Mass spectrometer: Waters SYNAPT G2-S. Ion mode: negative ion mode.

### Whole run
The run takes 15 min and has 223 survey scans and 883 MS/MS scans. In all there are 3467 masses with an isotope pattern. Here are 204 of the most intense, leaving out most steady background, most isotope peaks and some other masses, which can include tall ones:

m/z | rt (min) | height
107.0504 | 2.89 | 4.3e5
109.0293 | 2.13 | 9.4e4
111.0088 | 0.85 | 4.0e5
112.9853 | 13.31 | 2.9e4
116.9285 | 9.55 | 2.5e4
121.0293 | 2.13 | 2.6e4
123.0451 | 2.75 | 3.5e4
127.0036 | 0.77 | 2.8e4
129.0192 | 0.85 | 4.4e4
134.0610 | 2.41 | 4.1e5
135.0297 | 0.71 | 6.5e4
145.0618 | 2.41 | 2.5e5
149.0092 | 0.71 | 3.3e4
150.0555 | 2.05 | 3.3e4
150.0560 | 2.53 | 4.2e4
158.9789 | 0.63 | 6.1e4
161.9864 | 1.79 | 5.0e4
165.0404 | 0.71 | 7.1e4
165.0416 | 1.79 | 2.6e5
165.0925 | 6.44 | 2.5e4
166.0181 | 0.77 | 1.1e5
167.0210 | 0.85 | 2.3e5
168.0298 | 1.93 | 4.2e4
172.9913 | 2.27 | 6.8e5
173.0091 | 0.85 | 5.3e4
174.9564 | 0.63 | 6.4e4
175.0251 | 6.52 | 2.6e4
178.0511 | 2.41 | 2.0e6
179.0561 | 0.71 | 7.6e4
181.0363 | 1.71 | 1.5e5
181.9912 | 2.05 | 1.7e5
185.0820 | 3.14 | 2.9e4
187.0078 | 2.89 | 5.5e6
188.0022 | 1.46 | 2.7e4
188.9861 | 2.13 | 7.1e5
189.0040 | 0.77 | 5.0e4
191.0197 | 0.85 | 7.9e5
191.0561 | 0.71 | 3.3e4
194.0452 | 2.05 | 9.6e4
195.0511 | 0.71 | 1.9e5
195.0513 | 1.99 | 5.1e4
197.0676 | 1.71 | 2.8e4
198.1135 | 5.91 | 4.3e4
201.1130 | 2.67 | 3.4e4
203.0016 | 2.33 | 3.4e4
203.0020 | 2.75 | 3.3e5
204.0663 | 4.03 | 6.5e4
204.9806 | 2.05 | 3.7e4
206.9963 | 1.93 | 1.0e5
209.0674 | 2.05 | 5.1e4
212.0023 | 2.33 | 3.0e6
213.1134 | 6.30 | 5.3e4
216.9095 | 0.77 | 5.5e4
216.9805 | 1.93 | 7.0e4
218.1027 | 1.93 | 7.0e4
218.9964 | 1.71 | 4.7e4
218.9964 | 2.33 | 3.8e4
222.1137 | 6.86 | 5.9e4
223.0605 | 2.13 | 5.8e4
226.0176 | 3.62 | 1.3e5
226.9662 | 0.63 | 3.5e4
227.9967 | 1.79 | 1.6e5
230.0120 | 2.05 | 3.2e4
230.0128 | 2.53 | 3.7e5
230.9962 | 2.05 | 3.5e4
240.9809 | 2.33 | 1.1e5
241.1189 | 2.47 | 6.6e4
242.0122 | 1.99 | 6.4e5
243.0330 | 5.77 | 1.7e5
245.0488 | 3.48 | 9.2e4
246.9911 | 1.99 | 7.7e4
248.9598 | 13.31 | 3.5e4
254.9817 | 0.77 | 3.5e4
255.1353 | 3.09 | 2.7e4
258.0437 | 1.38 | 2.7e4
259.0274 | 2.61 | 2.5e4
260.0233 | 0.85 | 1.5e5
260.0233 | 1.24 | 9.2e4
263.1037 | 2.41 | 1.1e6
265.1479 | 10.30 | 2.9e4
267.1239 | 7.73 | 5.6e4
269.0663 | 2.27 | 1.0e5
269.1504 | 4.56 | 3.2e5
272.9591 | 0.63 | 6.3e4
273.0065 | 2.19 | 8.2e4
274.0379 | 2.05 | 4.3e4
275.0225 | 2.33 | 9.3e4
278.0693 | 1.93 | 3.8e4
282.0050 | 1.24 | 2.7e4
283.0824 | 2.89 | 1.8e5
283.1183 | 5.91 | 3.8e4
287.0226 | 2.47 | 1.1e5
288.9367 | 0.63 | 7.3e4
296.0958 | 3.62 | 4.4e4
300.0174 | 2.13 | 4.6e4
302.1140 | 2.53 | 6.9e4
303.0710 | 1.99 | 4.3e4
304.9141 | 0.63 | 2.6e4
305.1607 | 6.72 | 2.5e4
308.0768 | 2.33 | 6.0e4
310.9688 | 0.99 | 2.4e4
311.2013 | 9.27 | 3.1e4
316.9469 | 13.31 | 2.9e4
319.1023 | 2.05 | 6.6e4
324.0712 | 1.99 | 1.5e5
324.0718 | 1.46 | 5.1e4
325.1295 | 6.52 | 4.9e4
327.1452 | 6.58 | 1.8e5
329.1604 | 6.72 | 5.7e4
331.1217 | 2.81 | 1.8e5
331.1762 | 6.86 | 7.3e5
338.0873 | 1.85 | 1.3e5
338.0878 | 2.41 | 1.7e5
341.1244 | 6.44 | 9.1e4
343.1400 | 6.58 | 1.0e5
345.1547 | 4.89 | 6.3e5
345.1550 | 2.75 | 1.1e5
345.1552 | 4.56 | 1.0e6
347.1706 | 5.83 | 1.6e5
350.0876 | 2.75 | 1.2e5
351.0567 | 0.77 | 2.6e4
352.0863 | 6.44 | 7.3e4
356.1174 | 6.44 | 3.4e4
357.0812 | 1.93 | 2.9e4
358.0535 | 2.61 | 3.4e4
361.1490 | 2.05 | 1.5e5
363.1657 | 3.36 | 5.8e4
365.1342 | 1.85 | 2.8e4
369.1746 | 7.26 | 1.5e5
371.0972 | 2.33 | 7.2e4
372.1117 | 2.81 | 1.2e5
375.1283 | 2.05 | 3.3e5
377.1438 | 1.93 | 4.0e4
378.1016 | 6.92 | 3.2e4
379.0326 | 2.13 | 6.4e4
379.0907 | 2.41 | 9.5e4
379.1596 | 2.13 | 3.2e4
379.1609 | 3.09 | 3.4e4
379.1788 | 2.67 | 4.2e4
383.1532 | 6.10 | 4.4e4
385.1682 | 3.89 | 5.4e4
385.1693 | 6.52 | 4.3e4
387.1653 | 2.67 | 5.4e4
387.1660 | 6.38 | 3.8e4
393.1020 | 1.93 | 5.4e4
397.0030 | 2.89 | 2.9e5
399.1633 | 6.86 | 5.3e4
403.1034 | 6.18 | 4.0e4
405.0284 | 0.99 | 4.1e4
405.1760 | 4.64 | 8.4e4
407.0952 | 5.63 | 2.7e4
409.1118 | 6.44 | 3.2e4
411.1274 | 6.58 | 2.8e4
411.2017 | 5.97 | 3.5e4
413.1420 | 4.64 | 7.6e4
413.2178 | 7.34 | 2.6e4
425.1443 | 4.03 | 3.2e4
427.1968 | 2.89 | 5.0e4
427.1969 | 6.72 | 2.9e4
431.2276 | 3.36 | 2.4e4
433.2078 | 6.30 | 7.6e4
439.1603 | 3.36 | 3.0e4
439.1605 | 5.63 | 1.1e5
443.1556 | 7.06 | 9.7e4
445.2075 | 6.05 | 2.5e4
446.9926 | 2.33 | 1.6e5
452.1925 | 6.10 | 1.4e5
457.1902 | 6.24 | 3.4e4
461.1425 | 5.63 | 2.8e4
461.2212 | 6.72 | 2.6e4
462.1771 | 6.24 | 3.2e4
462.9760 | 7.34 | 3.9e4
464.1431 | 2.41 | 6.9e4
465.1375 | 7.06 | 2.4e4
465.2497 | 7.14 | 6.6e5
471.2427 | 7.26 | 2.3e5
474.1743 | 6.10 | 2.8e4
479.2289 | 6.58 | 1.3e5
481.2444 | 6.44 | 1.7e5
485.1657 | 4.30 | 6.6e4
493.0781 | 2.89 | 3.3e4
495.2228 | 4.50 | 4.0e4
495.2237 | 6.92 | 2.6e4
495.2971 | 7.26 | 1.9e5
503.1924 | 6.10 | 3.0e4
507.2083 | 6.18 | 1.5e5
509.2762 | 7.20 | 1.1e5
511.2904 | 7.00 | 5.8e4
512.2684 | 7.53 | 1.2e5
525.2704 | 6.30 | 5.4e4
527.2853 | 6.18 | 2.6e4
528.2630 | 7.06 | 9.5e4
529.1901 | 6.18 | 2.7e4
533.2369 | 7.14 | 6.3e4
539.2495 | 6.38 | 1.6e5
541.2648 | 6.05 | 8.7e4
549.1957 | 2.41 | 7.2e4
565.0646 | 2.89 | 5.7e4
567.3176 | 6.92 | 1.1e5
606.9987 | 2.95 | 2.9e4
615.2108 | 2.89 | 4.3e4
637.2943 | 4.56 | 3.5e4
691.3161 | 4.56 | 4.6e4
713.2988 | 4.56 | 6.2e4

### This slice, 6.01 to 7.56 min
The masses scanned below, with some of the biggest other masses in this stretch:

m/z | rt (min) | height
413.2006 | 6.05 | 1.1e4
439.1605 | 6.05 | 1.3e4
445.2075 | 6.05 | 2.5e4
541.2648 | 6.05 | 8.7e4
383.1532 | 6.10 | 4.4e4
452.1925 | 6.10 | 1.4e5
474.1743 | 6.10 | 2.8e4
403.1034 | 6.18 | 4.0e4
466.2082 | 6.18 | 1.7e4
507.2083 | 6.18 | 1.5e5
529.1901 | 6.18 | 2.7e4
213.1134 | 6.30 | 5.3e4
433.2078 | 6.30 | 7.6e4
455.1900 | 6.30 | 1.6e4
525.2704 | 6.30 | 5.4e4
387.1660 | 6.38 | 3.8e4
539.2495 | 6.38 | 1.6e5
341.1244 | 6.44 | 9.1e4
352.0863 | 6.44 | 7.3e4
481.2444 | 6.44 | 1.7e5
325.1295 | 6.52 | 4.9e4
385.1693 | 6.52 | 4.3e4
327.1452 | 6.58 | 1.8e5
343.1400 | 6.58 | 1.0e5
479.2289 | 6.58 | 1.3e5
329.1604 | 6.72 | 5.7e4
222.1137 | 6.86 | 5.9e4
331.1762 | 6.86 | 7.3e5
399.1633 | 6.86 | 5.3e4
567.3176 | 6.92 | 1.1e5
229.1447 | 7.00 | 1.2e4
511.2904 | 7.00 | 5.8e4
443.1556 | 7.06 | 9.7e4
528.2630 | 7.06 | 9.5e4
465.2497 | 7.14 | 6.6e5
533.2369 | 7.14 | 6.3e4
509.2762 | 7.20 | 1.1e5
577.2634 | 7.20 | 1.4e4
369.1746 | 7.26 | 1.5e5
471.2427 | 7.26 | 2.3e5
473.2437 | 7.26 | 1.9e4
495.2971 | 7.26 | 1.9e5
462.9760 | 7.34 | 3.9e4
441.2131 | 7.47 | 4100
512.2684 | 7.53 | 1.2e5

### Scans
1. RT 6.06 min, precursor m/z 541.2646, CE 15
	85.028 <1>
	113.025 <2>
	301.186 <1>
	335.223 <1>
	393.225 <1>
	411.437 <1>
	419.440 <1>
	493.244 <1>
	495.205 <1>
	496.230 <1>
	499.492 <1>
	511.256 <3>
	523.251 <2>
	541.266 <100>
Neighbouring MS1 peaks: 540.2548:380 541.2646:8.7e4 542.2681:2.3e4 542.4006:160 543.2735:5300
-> [M-H]- of C27H42O11; probably Cortolone-3-glucuronide, CC12CC(OC3OC(C(=O)O)C(O)C(O)C3O)CCC1CCC1C2C(=O)CC2(C)C1CCC2(O)C(O)CO or a near isomer. Confidence 0.72.
Peak formulas, by exact mass: 85.028: C4H5O2-; 113.025: C5H5O3-; 335.223: C20H31O4-; 493.244: C26H37O9- (loss of CH4O2); 511.256: C26H39O10- (loss of CH2O); 523.251: C27H39O10- (loss of H2O); 541.266: C27H41O11- precursor

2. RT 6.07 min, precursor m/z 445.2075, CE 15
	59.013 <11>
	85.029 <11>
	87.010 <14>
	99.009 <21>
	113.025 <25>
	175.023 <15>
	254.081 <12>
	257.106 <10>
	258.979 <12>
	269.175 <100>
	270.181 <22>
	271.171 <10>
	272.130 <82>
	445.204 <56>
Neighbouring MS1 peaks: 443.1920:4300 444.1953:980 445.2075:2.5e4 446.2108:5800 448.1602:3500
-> Losses from the precursor: C6H8O6 to 269.175.

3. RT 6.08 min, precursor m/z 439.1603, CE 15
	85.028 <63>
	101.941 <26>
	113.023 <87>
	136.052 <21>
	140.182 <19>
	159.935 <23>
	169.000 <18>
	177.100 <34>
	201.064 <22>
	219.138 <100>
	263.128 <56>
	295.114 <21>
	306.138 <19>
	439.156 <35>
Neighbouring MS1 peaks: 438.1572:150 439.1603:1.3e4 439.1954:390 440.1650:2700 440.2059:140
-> Best ion formula, uncertain: C21H27O10-.

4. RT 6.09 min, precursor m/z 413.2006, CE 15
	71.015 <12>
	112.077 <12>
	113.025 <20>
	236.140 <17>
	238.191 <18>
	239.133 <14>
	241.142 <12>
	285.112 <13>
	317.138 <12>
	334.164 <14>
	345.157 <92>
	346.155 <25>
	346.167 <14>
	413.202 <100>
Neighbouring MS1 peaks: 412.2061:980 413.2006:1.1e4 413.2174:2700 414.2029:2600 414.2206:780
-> Unassigned.

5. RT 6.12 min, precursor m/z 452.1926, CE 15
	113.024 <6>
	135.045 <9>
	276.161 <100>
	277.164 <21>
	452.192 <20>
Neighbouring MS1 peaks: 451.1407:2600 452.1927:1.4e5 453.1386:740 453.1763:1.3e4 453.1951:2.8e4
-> Ion C22H30NO9-, likely [M-H]- of C22H31NO9; structure open. Confidence 0.88.
Candidates for C22H31NO9 [M-H]-, with the chance of each: O=C(O)C1OC(Oc2cc(CCCCC(=O)N3CCCCC3)ccc2O)C(O)C(O)C1O (in silico) 7%; O=C(O)C1OC(Oc2ccc(CCCCC(=O)N3CCCCC3)cc2O)C(O)C(O)C1O (in silico) 7%; other 86%
Peak formulas, by exact mass: 113.024: C5H5O3-; 135.045: C8H7O2-; 276.161: C16H22NO3-; 452.192: C22H30NO9- precursor

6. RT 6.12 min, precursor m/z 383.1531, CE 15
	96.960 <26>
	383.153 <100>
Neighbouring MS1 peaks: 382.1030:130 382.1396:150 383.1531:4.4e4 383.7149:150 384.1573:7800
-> Ion C19H27O6S-, likely [M-H]- of C19H28O6S; structure open. A better scan would help confirm this. Confidence 0.91.
Candidates for C19H28O6S [M-H]-, with the chance of each: 3beta-sulfooxy-16alpha-hydroxy-androst-5-en-17-one, CC12CCC3C(CC=C4CC(OS(=O)(=O)O)CCC43C)C1CC(O)C2=O 20%; CC12CCC3C(C(O)C=C4CC(OS(=O)(=O)O)CCC43C)C1CCC2=O 6%; CC12CCC3C(CC=C4CC(O)(OS(=O)(=O)O)CCC43C)C1CCC2=O 5%; 11-ketoetiocholanolone sulfate, CC12CC(=O)C3C(CCC4CC(OS(=O)(=O)O)CCC43C)C1CCC2=O 5%; 19-hydroxy-17-oxoandrost-5-en-3-yl sulfuric acid, CC12CCC3C(CC=C4CC(OS(=O)(=O)O)CCC43CO)C1CCC2=O 4%; other 60%
Peak formulas, by exact mass: 96.960: HO4S-; 383.153: C19H27O6S- precursor

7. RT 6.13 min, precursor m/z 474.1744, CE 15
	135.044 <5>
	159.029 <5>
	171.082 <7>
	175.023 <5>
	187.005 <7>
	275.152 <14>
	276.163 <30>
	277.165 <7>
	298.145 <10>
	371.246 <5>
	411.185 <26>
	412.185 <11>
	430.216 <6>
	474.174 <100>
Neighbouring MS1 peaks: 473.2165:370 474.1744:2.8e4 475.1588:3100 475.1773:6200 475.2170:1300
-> Elutes with scan 5, and the two masses fit one molecule, C22H31NO9, as [M-H]- there and [M+Na-2H]- here. So this ion is probably C22H29NNaO9-.
Peak formulas, by exact mass: 159.029: C6H7O5-; 171.082: C12H11O-; 175.023: C4H8NaO6-; 275.152: C13H23O6-; 276.163: C16H22NO3-; 474.174: C22H29NNaO9- precursor

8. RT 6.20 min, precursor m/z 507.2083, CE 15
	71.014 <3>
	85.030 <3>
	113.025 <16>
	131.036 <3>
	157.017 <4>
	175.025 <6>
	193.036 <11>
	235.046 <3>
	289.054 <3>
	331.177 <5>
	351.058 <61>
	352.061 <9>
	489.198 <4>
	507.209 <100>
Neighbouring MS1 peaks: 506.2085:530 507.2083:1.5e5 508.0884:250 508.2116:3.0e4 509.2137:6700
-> Ion C22H35O13-, likely [M-H]- of C22H36O13; structure open. Confidence 0.95.
Peak formulas, by exact mass: 71.014: C3H3O2-; 85.030: C4H5O2-; 113.025: C5H5O3-; 131.036: C5H7O4-; 175.025: C6H7O6-; 193.036: C6H9O7-; 235.046: C8H11O8-; 331.177: C16H27O7-; 351.058: C12H15O12-; 489.198: C22H33O12- (loss of H2O); 507.209: C22H35O13- precursor

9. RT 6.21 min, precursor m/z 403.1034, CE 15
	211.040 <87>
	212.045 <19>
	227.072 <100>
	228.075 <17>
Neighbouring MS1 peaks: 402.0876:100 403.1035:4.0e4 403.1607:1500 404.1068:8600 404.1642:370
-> Best ion formula, uncertain: C20H19O9-. Confidence 0.69.
Peak formulas, by exact mass: 211.040: C13H7O3-; 227.072: C14H11O3-

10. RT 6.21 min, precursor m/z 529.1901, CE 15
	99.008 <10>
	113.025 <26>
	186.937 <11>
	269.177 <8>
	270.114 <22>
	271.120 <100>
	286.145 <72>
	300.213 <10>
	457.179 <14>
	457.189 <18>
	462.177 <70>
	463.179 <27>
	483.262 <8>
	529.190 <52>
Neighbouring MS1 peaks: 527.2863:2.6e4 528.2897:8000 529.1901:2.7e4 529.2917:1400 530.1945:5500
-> Appears at about the same time as scan 8, and the two masses fit one molecule, C22H36O13, as [M-H]- there and [M+Na-2H]- here. So this ion is probably C22H34NaO13-.
Peak formulas, by exact mass: 99.008: C4H3O3-; 113.025: C5H5O3-; 269.177: C15H25O4-; 271.120: C13H19O6-; 529.190: C22H34NaO13- precursor

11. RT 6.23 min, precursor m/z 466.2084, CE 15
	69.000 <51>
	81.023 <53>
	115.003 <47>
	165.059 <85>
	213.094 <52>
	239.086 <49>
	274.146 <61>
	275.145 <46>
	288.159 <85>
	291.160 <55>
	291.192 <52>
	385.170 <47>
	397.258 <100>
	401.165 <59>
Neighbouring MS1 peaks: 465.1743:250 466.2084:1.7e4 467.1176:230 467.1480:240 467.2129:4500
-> Composition C23H32NO9-; not identified further. A better scan would help confirm this.

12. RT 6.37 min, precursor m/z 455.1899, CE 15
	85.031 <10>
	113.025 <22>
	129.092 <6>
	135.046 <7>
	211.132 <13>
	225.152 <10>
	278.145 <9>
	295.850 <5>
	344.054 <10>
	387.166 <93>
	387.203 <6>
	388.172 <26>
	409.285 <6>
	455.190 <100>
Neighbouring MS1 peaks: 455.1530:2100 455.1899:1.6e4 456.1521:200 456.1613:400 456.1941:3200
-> Composition C20H32NaO10-; not identified further. This ion alone may not settle the call. Confidence 0.93.
Peak formulas, by exact mass: 85.031: C4H5O2-; 113.025: C5H5O3-; 129.092: C7H13O2-; 135.046: C8H7O2-; 211.132: C10H20NaO3-; 225.152: C13H21O3-; 455.190: C20H32NaO10- precursor

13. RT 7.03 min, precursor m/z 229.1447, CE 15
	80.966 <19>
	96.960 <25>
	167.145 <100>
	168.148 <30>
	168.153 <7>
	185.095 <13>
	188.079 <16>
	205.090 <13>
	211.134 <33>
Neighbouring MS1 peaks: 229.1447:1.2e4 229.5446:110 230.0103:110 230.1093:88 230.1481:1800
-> Ion C12H21O4-, likely [M-H]- of C12H22O4; structure open. Confidence 0.98.
Candidates for C12H22O4 [M-H]-, with the chance of each: Dodecanedioic acid, O=C(O)CCCCCCCCCCC(=O)O 29%; other 71%
Peak formulas, by exact mass: 167.145: C11H19O- (loss of CH2O3); 211.134: C12H19O3- (loss of H2O)

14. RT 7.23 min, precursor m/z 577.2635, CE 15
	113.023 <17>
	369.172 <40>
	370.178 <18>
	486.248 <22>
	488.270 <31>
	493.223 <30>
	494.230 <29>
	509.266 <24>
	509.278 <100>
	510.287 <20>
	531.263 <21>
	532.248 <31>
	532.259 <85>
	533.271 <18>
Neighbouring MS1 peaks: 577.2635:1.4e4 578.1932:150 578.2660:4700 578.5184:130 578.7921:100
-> Losses from the precursor: CO2 to 533.271.

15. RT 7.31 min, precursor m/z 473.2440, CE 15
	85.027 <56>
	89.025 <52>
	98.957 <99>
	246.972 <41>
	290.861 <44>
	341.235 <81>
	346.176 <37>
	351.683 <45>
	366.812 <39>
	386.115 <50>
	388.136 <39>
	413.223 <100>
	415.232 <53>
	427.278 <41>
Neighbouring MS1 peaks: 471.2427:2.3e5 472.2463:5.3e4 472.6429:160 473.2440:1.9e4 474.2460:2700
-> Losses from the precursor: C2H4O2 to 413.223.

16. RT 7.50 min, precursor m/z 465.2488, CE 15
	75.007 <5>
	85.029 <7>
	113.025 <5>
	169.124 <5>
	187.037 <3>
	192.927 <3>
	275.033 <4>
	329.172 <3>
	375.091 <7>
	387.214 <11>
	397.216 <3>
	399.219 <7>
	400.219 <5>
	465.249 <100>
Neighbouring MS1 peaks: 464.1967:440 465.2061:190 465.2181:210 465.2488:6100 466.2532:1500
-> Best ion formula, uncertain: C25H37O8-.

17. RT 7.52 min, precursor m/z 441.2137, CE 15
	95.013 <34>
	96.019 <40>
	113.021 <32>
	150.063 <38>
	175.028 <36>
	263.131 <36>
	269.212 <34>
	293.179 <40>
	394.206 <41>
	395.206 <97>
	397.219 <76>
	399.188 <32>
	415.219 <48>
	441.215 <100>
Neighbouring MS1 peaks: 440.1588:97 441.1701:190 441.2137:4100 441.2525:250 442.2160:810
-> Best ion formula, uncertain: C22H33O9-. This ion alone may not settle the call.

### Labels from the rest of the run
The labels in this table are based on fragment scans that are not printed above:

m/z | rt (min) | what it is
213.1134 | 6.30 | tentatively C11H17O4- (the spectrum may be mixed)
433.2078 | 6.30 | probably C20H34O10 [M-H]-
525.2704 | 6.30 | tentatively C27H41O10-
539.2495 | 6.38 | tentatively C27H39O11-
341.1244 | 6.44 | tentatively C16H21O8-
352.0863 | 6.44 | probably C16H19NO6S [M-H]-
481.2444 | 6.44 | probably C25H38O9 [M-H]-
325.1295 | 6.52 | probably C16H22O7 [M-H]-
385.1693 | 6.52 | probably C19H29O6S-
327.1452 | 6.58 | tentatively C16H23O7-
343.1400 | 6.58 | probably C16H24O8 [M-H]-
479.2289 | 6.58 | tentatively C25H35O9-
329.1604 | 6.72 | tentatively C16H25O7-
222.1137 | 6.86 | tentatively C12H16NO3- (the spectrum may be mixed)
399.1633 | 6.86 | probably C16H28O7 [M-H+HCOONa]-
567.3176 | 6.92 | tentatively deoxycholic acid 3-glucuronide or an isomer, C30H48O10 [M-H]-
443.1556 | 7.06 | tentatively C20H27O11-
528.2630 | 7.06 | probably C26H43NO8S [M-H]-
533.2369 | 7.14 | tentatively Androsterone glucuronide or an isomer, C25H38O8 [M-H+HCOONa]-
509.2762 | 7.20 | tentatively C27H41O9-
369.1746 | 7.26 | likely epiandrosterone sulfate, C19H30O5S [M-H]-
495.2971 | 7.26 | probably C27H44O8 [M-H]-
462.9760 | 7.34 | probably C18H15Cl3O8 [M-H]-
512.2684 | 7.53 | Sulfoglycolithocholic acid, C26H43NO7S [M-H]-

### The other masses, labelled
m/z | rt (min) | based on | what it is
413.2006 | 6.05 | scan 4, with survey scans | probably an isotope peak of 411.2017
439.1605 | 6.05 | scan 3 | tentatively C21H27O10-
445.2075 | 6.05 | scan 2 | unlabelled
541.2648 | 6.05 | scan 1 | likely Cortolone-3-glucuronide or an isomer, C27H42O11 [M-H]-
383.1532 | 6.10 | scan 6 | probably C19H28O6S [M-H]-
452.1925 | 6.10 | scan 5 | probably C22H31NO9 [M-H]-
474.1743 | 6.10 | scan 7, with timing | probably [M+Na-2H]- of the molecule that gives 452.1925 (C22H31NO9)
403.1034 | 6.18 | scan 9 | tentatively C20H19O9-
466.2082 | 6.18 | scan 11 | probably C23H32NO9-
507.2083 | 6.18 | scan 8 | probably C22H36O13 [M-H]-
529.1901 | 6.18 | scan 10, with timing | probably [M+Na-2H]- of the molecule that gives 507.2083 (C22H36O13)
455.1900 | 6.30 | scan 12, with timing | probably [M+Na-2H]- of the molecule that gives 433.2078 (C20H34O10)
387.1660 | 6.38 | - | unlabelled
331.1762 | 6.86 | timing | probably [M-H]- of the molecule that gives 399.1633 (C16H28O7)
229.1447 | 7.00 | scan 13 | probably C12H22O4 [M-H]-
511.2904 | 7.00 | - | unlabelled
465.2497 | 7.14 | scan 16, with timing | probably [M-H]- of the molecule that gives 533.2369 (tentatively Androsterone glucuronide or an isomer)
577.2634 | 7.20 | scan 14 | unlabelled
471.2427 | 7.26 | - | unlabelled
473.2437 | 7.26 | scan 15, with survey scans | probably an isotope peak of 471.2427
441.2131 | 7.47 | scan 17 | tentatively C22H33O9-

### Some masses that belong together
- At 6.10 min, 2 masses probably come from one molecule, C22H31NO9: 452.1925 [M-H]- and 474.1743 [M+Na-2H]-.
- At 6.18 min, 2 masses probably come from one molecule, C22H36O13: 507.2083 [M-H]- and 529.1901 [M+Na-2H]-.
- At 6.30 min, 2 masses probably come from one molecule, C20H34O10: 433.2078 [M-H]- and 455.1900 [M+Na-2H]-.
- At 6.86 min, 2 masses probably come from one molecule, C16H28O7: 399.1633 [M-H+HCOONa]- and 331.1762 [M-H]-.
- At 7.14 min, 2 masses probably come from one molecule, tentatively Androsterone glucuronide or an isomer (C25H38O8): 533.2369 [M-H+HCOONa]- and 465.2497 [M-H]-.